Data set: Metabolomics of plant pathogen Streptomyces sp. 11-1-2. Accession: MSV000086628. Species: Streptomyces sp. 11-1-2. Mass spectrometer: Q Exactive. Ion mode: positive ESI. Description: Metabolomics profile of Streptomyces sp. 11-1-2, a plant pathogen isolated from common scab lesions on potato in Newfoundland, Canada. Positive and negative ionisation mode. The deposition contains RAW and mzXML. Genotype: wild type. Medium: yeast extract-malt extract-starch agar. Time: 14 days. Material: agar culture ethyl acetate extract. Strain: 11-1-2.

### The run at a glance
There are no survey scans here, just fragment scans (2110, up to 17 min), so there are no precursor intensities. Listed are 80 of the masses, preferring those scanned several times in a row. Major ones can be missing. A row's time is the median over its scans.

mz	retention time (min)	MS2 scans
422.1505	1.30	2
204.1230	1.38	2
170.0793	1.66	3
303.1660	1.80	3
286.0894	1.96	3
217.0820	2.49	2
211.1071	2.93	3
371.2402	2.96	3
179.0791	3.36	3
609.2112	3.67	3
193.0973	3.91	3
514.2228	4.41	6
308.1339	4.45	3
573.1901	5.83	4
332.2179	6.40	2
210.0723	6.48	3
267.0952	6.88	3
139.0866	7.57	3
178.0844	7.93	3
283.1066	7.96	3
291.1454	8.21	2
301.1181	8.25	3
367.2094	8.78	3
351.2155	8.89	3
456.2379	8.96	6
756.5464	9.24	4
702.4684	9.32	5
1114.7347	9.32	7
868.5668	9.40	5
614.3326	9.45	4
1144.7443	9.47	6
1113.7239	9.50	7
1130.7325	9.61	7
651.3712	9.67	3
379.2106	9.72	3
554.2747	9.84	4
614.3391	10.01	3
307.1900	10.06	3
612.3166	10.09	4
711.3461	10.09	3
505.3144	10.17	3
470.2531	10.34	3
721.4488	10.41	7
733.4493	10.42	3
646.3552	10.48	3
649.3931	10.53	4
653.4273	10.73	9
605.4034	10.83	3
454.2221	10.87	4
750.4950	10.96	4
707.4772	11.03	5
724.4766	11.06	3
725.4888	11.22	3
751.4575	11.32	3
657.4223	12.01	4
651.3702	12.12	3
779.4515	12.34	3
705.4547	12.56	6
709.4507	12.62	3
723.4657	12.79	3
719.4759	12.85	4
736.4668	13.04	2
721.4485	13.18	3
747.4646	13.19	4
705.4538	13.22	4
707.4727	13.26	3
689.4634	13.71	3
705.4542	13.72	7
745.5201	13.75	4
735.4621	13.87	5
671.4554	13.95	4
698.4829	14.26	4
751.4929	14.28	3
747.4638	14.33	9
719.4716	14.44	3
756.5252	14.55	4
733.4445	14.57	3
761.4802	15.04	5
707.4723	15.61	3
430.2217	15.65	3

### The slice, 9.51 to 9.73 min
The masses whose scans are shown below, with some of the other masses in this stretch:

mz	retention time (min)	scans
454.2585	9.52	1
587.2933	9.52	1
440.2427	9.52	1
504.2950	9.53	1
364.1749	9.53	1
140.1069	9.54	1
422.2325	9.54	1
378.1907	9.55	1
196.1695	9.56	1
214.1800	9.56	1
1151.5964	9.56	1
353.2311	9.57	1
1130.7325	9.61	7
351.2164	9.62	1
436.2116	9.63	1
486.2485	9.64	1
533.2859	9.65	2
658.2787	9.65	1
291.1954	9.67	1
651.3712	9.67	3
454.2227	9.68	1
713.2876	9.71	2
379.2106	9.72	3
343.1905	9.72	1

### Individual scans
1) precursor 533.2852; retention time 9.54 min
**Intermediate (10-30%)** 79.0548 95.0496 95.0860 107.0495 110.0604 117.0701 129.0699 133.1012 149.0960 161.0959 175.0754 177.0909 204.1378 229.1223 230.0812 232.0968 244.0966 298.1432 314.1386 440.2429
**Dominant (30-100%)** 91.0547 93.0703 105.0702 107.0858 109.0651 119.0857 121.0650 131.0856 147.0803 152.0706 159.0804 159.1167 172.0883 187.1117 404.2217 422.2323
Composition C28H41N2O8+; not identified further. (p = 0.95).
Annotated peaks: 440.2429 C26H34NO5+ (C2H7NO3 lost) | 422.2323 C26H32NO4+ | 404.2217 C26H30NO3+ | 314.1386 C18H20NO4+ | 244.0966 C14H14NO3+ | 232.0968 C13H14NO3+ | 230.0812 C13H12NO3+ | 229.1223 C15H17O2+ | 204.1378 C13H18NO+ | 187.1117 C13H15O+ | 177.0909 C11H13O2+ | 175.0754 C11H11O2+ | 172.0883 C12H12O+• | 161.0959 C11H13O+ | 159.1167 C12H15+ | 159.0804 C11H11O+ | 152.0706 C8H10NO2+ | 149.0960 C10H13O+ | 147.0803 C10H11O+ | 133.1012 C10H13+ | 131.0856 C10H11+ | 129.0699 C10H9+ | 121.0650 C8H9O+ | 119.0857 C9H11+ | 117.0701 C9H9+ | 110.0604 C6H8NO+ | 109.0651 C7H9O+ | 107.0858 C8H11+ | 107.0495 C7H7O+ | 105.0702 C8H9+ | 95.0860 C7H11+ | 95.0496 C6H7O+ | 93.0703 C7H9+ | 91.0547 C7H7+ | 79.0548 C6H7+

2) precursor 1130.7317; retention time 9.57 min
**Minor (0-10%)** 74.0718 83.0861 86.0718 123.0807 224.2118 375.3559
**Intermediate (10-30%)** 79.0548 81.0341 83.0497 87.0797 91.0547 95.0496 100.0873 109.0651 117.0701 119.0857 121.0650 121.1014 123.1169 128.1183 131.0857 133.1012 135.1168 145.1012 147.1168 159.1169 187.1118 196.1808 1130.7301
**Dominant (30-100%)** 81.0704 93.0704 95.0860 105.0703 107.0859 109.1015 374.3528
Composition C58H104N3O18+; not identified further. (p = 0.98).
Annotated peaks: 1130.7301 C58H104N3O18+ precursor | 374.3528 C24H44N3+ | 224.2118 C13H26N3+ | 196.1808 C11H22N3+ | 187.1118 C13H15O+ | 159.1169 C12H15+ | 147.1168 C11H15+ | 145.1012 C11H13+ | 135.1168 C10H15+ | 133.1012 C10H13+ | 131.0857 C10H11+ | 128.1183 C6H14N3+ | 123.1169 C9H15+ | 123.0807 C8H11O+ | 121.1014 C9H13+ | 121.0650 C8H9O+ | 119.0857 C9H11+ | 117.0701 C9H9+ | 109.1015 C8H13+ | 109.0651 C7H9O+ | 107.0859 C8H11+ | 105.0703 C8H9+ | 100.0873 C4H10N3+ | 95.0860 C7H11+ | 95.0496 C6H7O+ | 93.0704 C7H9+ | 91.0547 C7H7+ | 86.0718 C3H8N3+ | 83.0861 C6H11+ | 83.0497 C5H7O+ | 81.0704 C6H9+ | 81.0341 C5H5O+ | 79.0548 C6H7+

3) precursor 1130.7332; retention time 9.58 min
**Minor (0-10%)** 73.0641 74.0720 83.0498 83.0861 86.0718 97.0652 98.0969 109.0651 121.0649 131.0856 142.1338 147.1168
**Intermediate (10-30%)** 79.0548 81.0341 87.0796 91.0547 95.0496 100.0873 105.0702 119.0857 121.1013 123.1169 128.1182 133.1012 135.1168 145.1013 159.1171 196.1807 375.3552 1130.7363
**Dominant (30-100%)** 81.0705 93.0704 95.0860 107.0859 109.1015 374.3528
Composition C58H104N3O18+; not identified further. (p = 0.98). Likely class: Macrolides and analogues.
Annotated peaks: 1130.7363 C58H104N3O18+ precursor | 374.3528 C24H44N3+ | 196.1807 C11H22N3+ | 159.1171 C12H15+ | 147.1168 C11H15+ | 145.1013 C11H13+ | 142.1338 C7H16N3+ | 135.1168 C10H15+ | 133.1012 C10H13+ | 131.0856 C10H11+ | 128.1182 C6H14N3+ | 123.1169 C9H15+ | 121.1013 C9H13+ | 121.0649 C8H9O+ | 119.0857 C9H11+ | 109.1015 C8H13+ | 109.0651 C7H9O+ | 107.0859 C8H11+ | 105.0702 C8H9+ | 100.0873 C4H10N3+ | 98.0969 C6H12N+ | 97.0652 C6H9O+ | 95.0860 C7H11+ | 95.0496 C6H7O+ | 93.0704 C7H9+ | 91.0547 C7H7+ | 86.0718 C3H8N3+ | 83.0861 C6H11+ | 83.0498 C5H7O+ | 81.0705 C6H9+ | 81.0341 C5H5O+ | 79.0548 C6H7+ | 73.0641 C4H9O+

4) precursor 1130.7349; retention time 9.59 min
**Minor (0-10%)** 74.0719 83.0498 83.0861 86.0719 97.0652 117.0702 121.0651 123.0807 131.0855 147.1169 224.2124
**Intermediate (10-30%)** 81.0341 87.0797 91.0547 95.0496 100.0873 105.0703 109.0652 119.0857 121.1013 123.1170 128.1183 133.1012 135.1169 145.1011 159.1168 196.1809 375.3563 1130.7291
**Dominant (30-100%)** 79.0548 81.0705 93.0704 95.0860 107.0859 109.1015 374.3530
Composition C58H104N3O18+; not identified further. (p = 0.98). Likely class: Macrolides and analogues.
Annotated peaks: 1130.7291 C58H104N3O18+ precursor | 374.3530 C24H44N3+ | 224.2124 C13H26N3+ | 196.1809 C11H22N3+ | 159.1168 C12H15+ | 147.1169 C11H15+ | 145.1011 C11H13+ | 135.1169 C10H15+ | 133.1012 C10H13+ | 131.0855 C10H11+ | 128.1183 C6H14N3+ | 123.1170 C9H15+ | 123.0807 C8H11O+ | 121.1013 C9H13+ | 121.0651 C8H9O+ | 119.0857 C9H11+ | 117.0702 C9H9+ | 109.1015 C8H13+ | 109.0652 C7H9O+ | 107.0859 C8H11+ | 105.0703 C8H9+ | 100.0873 C4H10N3+ | 97.0652 C6H9O+ | 95.0860 C7H11+ | 95.0496 C6H7O+ | 93.0704 C7H9+ | 91.0547 C7H7+ | 87.0797 C5H11O+ | 86.0719 C3H8N3+ | 83.0861 C6H11+ | 83.0498 C5H7O+ | 81.0705 C6H9+ | 81.0341 C5H5O+ | 79.0548 C6H7+

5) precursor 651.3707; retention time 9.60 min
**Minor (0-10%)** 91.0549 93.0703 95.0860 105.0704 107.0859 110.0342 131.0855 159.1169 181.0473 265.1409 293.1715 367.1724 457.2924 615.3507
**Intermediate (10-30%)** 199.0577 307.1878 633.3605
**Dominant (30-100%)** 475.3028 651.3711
Ion C33H56NaO11+, likely [M+Na]+ of C33H56O11; structure open. (p = 0.96).
Annotated peaks: 651.3711 C33H56NaO11+ precursor | 633.3605 C33H54NaO10+ (H2O lost) | 475.3028 C26H44NaO6+ | 457.2924 C26H42NaO5+ | 367.1724 C17H28NaO7+ | 307.1878 C16H28NaO4+ | 265.1409 C13H22NaO4+ | 199.0577 C7H12NaO5+ | 181.0473 C7H10NaO4+ | 159.1169 C12H15+ | 131.0855 C10H11+ | 107.0859 C8H11+ | 105.0704 C8H9+ | 95.0860 C7H11+ | 93.0703 C7H9+ | 91.0549 C7H7+

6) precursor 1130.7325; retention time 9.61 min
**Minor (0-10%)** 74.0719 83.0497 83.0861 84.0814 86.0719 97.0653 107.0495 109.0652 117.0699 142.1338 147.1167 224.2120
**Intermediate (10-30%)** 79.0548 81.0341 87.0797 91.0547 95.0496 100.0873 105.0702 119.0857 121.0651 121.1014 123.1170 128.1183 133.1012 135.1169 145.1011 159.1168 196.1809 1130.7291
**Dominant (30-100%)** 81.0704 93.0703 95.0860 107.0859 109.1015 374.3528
Composition C58H104N3O18+; not identified further. (p = 0.98). Likely class: Macrolides and analogues.
Annotated peaks: 1130.7291 C58H104N3O18+ precursor | 374.3528 C24H44N3+ | 224.2120 C13H26N3+ | 196.1809 C11H22N3+ | 159.1168 C12H15+ | 147.1167 C11H15+ | 145.1011 C11H13+ | 142.1338 C7H16N3+ | 135.1169 C10H15+ | 133.1012 C10H13+ | 128.1183 C6H14N3+ | 123.1170 C9H15+ | 121.1014 C9H13+ | 121.0651 C8H9O+ | 119.0857 C9H11+ | 117.0699 C9H9+ | 109.1015 C8H13+ | 109.0652 C7H9O+ | 107.0859 C8H11+ | 107.0495 C7H7O+ | 105.0702 C8H9+ | 100.0873 C4H10N3+ | 97.0653 C6H9O+ | 95.0860 C7H11+ | 95.0496 C6H7O+ | 93.0703 C7H9+ | 91.0547 C7H7+ | 86.0719 C3H8N3+ | 84.0814 C5H10N+ | 83.0861 C6H11+ | 83.0497 C5H7O+ | 81.0704 C6H9+ | 81.0341 C5H5O+ | 79.0548 C6H7+

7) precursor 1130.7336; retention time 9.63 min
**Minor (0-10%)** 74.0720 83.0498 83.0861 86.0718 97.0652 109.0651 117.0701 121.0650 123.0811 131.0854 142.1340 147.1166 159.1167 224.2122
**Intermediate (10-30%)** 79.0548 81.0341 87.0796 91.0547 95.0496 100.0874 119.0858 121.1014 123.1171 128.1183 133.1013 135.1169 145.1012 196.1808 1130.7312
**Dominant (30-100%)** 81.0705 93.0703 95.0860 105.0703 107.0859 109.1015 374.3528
Composition C58H104N3O18+; not identified further. (p = 0.98). Likely class: Macrolides and analogues.
Annotated peaks: 1130.7312 C58H104N3O18+ precursor | 374.3528 C24H44N3+ | 224.2122 C13H26N3+ | 196.1808 C11H22N3+ | 159.1167 C12H15+ | 147.1166 C11H15+ | 145.1012 C11H13+ | 142.1340 C7H16N3+ | 135.1169 C10H15+ | 133.1013 C10H13+ | 131.0854 C10H11+ | 128.1183 C6H14N3+ | 123.1171 C9H15+ | 123.0811 C8H11O+ | 121.1014 C9H13+ | 121.0650 C8H9O+ | 119.0858 C9H11+ | 117.0701 C9H9+ | 109.1015 C8H13+ | 109.0651 C7H9O+ | 107.0859 C8H11+ | 105.0703 C8H9+ | 100.0874 C4H10N3+ | 97.0652 C6H9O+ | 95.0860 C7H11+ | 95.0496 C6H7O+ | 93.0703 C7H9+ | 91.0547 C7H7+ | 86.0718 C3H8N3+ | 83.0861 C6H11+ | 83.0498 C5H7O+ | 81.0705 C6H9+ | 81.0341 C5H5O+ | 79.0548 C6H7+

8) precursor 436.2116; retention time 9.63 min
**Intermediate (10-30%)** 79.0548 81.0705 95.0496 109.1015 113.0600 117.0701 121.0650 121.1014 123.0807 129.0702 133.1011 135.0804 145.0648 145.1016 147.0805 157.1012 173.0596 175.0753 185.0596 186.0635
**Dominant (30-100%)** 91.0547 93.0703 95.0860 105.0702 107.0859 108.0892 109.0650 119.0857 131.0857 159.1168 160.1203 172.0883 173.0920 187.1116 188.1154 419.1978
Ion formula probably C26H30NO5+. This ion alone may not settle the call. (p = 0.86).
Annotated peaks: 187.1116 C13H15O+ | 185.0596 C12H9O2+ | 175.0753 C11H11O2+ | 173.0596 C11H9O2+ | 172.0883 C12H12O+• | 159.1168 C12H15+ | 157.1012 C12H13+ | 147.0805 C10H11O+ | 145.1016 C11H13+ | 145.0648 C10H9O+ | 135.0804 C9H11O+ | 133.1011 C10H13+ | 131.0857 C10H11+ | 129.0702 C10H9+ | 123.0807 C8H11O+ | 121.1014 C9H13+ | 121.0650 C8H9O+ | 119.0857 C9H11+ | 117.0701 C9H9+ | 113.0600 C6H9O2+ | 109.1015 C8H13+ | 109.0650 C7H9O+ | 107.0859 C8H11+ | 105.0702 C8H9+ | 95.0860 C7H11+ | 95.0496 C6H7O+ | 93.0703 C7H9+ | 91.0547 C7H7+ | 81.0705 C6H9+ | 79.0548 C6H7+

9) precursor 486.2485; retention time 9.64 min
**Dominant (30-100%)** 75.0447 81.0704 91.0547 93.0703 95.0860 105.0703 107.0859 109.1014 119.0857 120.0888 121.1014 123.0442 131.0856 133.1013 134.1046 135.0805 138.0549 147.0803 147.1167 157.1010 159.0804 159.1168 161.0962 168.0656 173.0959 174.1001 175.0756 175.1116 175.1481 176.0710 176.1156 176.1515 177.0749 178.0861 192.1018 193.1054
Ion formula probably C27H36NO7+. A better scan would help confirm this. (p = 0.82).
Annotated peaks: 192.1018 C11H14NO2+ | 178.0861 C10H12NO2+ | 176.0710 C10H10NO2+ | 175.1481 C13H19+ | 175.1116 C12H15O+ | 175.0756 C11H11O2+ | 173.0959 C12H13O+ | 168.0656 C8H10NO3+ | 161.0962 C11H13O+ | 159.1168 C12H15+ | 159.0804 C11H11O+ | 157.1010 C12H13+ | 147.1167 C11H15+ | 147.0803 C10H11O+ | 138.0549 C7H8NO2+ | 135.0805 C9H11O+ | 133.1013 C10H13+ | 131.0856 C10H11+ | 123.0442 C7H7O2+ | 121.1014 C9H13+ | 119.0857 C9H11+ | 109.1014 C8H13+ | 107.0859 C8H11+ | 105.0703 C8H9+ | 95.0860 C7H11+ | 93.0703 C7H9+ | 91.0547 C7H7+ | 81.0704 C6H9+ | 75.0447 C3H7O2+

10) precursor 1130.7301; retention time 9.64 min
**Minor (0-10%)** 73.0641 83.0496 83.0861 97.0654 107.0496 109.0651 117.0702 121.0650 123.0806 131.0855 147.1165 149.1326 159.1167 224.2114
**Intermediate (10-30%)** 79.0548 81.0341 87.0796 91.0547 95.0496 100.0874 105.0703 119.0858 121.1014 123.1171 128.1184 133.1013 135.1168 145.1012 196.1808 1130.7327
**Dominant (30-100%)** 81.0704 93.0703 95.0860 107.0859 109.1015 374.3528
Composition C58H104N3O18+; not identified further. (p = 0.98). Likely class: Macrolides and analogues.
Annotated peaks: 1130.7327 C58H104N3O18+ precursor | 374.3528 C24H44N3+ | 196.1808 C11H22N3+ | 159.1167 C12H15+ | 149.1326 C11H17+ | 147.1165 C11H15+ | 145.1012 C11H13+ | 135.1168 C10H15+ | 133.1013 C10H13+ | 131.0855 C10H11+ | 128.1184 C6H14N3+ | 123.1171 C9H15+ | 123.0806 C8H11O+ | 121.1014 C9H13+ | 121.0650 C8H9O+ | 119.0858 C9H11+ | 117.0702 C9H9+ | 109.1015 C8H13+ | 109.0651 C7H9O+ | 107.0859 C8H11+ | 107.0496 C7H7O+ | 105.0703 C8H9+ | 100.0874 C4H10N3+ | 97.0654 C6H9O+ | 95.0860 C7H11+ | 95.0496 C6H7O+ | 93.0703 C7H9+ | 91.0547 C7H7+ | 83.0861 C6H11+ | 83.0496 C5H7O+ | 81.0704 C6H9+ | 81.0341 C5H5O+ | 79.0548 C6H7+ | 73.0641 C4H9O+

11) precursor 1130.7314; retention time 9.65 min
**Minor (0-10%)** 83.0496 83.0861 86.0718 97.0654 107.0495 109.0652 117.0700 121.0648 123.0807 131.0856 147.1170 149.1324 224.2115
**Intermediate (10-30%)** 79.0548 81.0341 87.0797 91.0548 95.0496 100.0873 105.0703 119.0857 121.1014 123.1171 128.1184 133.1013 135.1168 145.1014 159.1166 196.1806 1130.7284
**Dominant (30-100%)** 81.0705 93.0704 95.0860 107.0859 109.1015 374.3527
Composition C58H104N3O18+; not identified further. (p = 0.98). Likely class: Macrolides and analogues.
Annotated peaks: 1130.7284 C58H104N3O18+ precursor | 374.3527 C24H44N3+ | 196.1806 C11H22N3+ | 159.1166 C12H15+ | 149.1324 C11H17+ | 147.1170 C11H15+ | 145.1014 C11H13+ | 135.1168 C10H15+ | 133.1013 C10H13+ | 131.0856 C10H11+ | 128.1184 C6H14N3+ | 123.1171 C9H15+ | 123.0807 C8H11O+ | 121.1014 C9H13+ | 121.0648 C8H9O+ | 119.0857 C9H11+ | 117.0700 C9H9+ | 109.1015 C8H13+ | 109.0652 C7H9O+ | 107.0859 C8H11+ | 107.0495 C7H7O+ | 105.0703 C8H9+ | 100.0873 C4H10N3+ | 97.0654 C6H9O+ | 95.0860 C7H11+ | 95.0496 C6H7O+ | 93.0704 C7H9+ | 91.0548 C7H7+ | 87.0797 C5H11O+ | 86.0718 C3H8N3+ | 83.0861 C6H11+ | 83.0496 C5H7O+ | 81.0705 C6H9+ | 81.0341 C5H5O+ | 79.0548 C6H7+

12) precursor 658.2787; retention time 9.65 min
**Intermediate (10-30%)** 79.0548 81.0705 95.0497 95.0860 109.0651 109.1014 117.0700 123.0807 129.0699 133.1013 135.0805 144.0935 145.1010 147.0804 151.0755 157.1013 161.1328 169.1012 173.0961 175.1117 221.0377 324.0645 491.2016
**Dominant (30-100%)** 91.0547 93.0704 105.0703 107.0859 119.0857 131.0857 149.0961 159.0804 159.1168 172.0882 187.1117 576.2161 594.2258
Fragments with one fitting formula: 169.1012 C13H13+, 161.1328 C12H17+, 159.1168 C12H15+, 159.0804 C11H11O+, 157.1013 C12H13+, 151.0755 C9H11O2+, 149.0961 C10H13O+, 147.0804 C10H11O+, 145.1010 C11H13+, 135.0805 C9H11O+, 133.1013 C10H13+, 131.0857 C10H11+, 129.0699 C10H9+, 123.0807 C8H11O+, 119.0857 C9H11+, 117.0700 C9H9+, 109.1014 C8H13+, 109.0651 C7H9O+, 107.0859 C8H11+, 105.0703 C8H9+, 95.0860 C7H11+, 95.0497 C6H7O+, 93.0704 C7H9+, 91.0547 C7H7+, 81.0705 C6H9+. Formula: undetermined. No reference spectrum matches.

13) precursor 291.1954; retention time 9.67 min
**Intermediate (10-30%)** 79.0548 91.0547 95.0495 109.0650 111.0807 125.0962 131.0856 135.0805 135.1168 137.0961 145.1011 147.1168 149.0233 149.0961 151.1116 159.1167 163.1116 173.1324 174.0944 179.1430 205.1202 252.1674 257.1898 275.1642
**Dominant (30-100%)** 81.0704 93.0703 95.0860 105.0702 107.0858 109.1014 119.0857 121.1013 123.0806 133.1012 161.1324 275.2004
Composition C18H27O3+; not identified further. (p = 1.00).
Annotated peaks: 275.1642 C17H23O3+ (CH4 lost) | 179.1430 C12H19O+ | 173.1324 C13H17+ | 163.1116 C11H15O+ | 161.1324 C12H17+ | 159.1167 C12H15+ | 151.1116 C10H15O+ | 149.0961 C10H13O+ | 149.0233 C8H5O3+ | 147.1168 C11H15+ | 145.1011 C11H13+ | 137.0961 C9H13O+ | 135.1168 C10H15+ | 135.0805 C9H11O+ | 133.1012 C10H13+ | 131.0856 C10H11+ | 125.0962 C8H13O+ | 123.0806 C8H11O+ | 121.1013 C9H13+ | 119.0857 C9H11+ | 111.0807 C7H11O+ | 109.1014 C8H13+ | 109.0650 C7H9O+ | 107.0858 C8H11+ | 105.0702 C8H9+ | 95.0860 C7H11+ | 95.0495 C6H7O+ | 93.0703 C7H9+ | 91.0547 C7H7+ | 81.0704 C6H9+ | 79.0548 C6H7+

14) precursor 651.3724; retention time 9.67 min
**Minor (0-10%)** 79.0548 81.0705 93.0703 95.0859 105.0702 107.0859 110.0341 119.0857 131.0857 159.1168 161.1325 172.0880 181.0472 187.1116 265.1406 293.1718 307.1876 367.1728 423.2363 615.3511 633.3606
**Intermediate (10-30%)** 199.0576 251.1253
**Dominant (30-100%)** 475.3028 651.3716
Ion C33H56NaO11+, likely [M+Na]+ of C33H56O11; structure open. (p = 0.96).
Annotated peaks: 651.3716 C33H56NaO11+ precursor | 633.3606 C33H54NaO10+ (H2O lost) | 475.3028 C26H44NaO6+ | 423.2363 C21H36NaO7+ | 367.1728 C17H28NaO7+ | 307.1876 C16H28NaO4+ | 265.1406 C13H22NaO4+ | 251.1253 C12H20NaO4+ | 199.0576 C7H12NaO5+ | 187.1116 C13H15O+ | 181.0472 C7H10NaO4+ | 161.1325 C12H17+ | 159.1168 C12H15+ | 131.0857 C10H11+ | 119.0857 C9H11+ | 107.0859 C8H11+ | 105.0702 C8H9+ | 95.0859 C7H11+ | 93.0703 C7H9+ | 81.0705 C6H9+ | 79.0548 C6H7+

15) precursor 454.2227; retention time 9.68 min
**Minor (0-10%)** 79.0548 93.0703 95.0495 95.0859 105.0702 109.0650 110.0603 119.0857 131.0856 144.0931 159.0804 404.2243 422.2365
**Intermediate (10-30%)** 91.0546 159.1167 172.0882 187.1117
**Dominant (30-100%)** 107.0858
Ion formula probably C26H32NO6+. (p = 0.77).
Annotated peaks: 187.1117 C13H15O+ | 172.0882 C12H12O+• | 159.1167 C12H15+ | 159.0804 C11H11O+ | 131.0856 C10H11+ | 119.0857 C9H11+ | 110.0603 C6H8NO+ | 109.0650 C7H9O+ | 107.0858 C8H11+ | 105.0702 C8H9+ | 95.0859 C7H11+ | 95.0495 C6H7O+ | 93.0703 C7H9+ | 91.0546 C7H7+ | 79.0548 C6H7+

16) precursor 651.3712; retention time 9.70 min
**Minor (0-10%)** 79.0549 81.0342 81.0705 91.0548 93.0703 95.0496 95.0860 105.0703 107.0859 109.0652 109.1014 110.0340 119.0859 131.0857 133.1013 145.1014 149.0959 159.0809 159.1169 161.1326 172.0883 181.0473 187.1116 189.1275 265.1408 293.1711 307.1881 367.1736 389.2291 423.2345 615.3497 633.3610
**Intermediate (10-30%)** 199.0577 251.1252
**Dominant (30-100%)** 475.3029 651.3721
Ion C33H56NaO11+, likely [M+Na]+ of C33H56O11; structure open. (p = 0.96).
Annotated peaks: 651.3721 C33H56NaO11+ precursor | 633.3610 C33H54NaO10+ (H2O lost) | 475.3029 C26H44NaO6+ | 367.1736 C17H28NaO7+ | 307.1881 C16H28NaO4+ | 265.1408 C13H22NaO4+ | 251.1252 C12H20NaO4+ | 199.0577 C7H12NaO5+ | 189.1275 C13H17O+ | 187.1116 C13H15O+ | 181.0473 C7H10NaO4+ | 161.1326 C12H17+ | 159.1169 C12H15+ | 159.0809 C11H11O+ | 149.0959 C10H13O+ | 145.1014 C11H13+ | 133.1013 C10H13+ | 131.0857 C10H11+ | 119.0859 C9H11+ | 109.1014 C8H13+ | 109.0652 C7H9O+ | 107.0859 C8H11+ | 105.0703 C8H9+ | 95.0860 C7H11+ | 95.0496 C6H7O+ | 93.0703 C7H9+ | 91.0548 C7H7+ | 81.0705 C6H9+ | 81.0342 C5H5O+ | 79.0549 C6H7+

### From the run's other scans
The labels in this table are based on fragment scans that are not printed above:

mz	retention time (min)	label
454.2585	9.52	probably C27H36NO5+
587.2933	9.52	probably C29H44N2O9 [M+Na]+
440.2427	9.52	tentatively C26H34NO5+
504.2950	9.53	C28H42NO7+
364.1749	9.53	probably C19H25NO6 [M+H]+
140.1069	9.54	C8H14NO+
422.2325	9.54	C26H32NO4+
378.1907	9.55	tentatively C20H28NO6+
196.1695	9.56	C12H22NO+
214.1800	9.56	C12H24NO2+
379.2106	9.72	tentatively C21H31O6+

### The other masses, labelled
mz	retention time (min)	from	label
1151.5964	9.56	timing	probably [2M+Na]+ of the molecule that gives 587.2933 (C29H44N2O9)
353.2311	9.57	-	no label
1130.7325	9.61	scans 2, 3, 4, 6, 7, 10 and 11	C58H104N3O18+
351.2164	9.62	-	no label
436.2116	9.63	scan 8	tentatively C26H30NO5+
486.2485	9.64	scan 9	tentatively C27H36NO7+
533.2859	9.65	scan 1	C28H41N2O8+
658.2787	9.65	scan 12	no label
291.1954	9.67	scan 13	C18H27O3+
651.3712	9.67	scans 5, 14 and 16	probably C33H56O11 [M+Na]+
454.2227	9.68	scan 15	tentatively C26H32NO6+
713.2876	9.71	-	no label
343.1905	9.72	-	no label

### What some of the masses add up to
- At 9.52 min, 2 masses probably come from one molecule, C29H44N2O9: 587.2933 [M+Na]+ and 1151.5964 [2M+Na]+.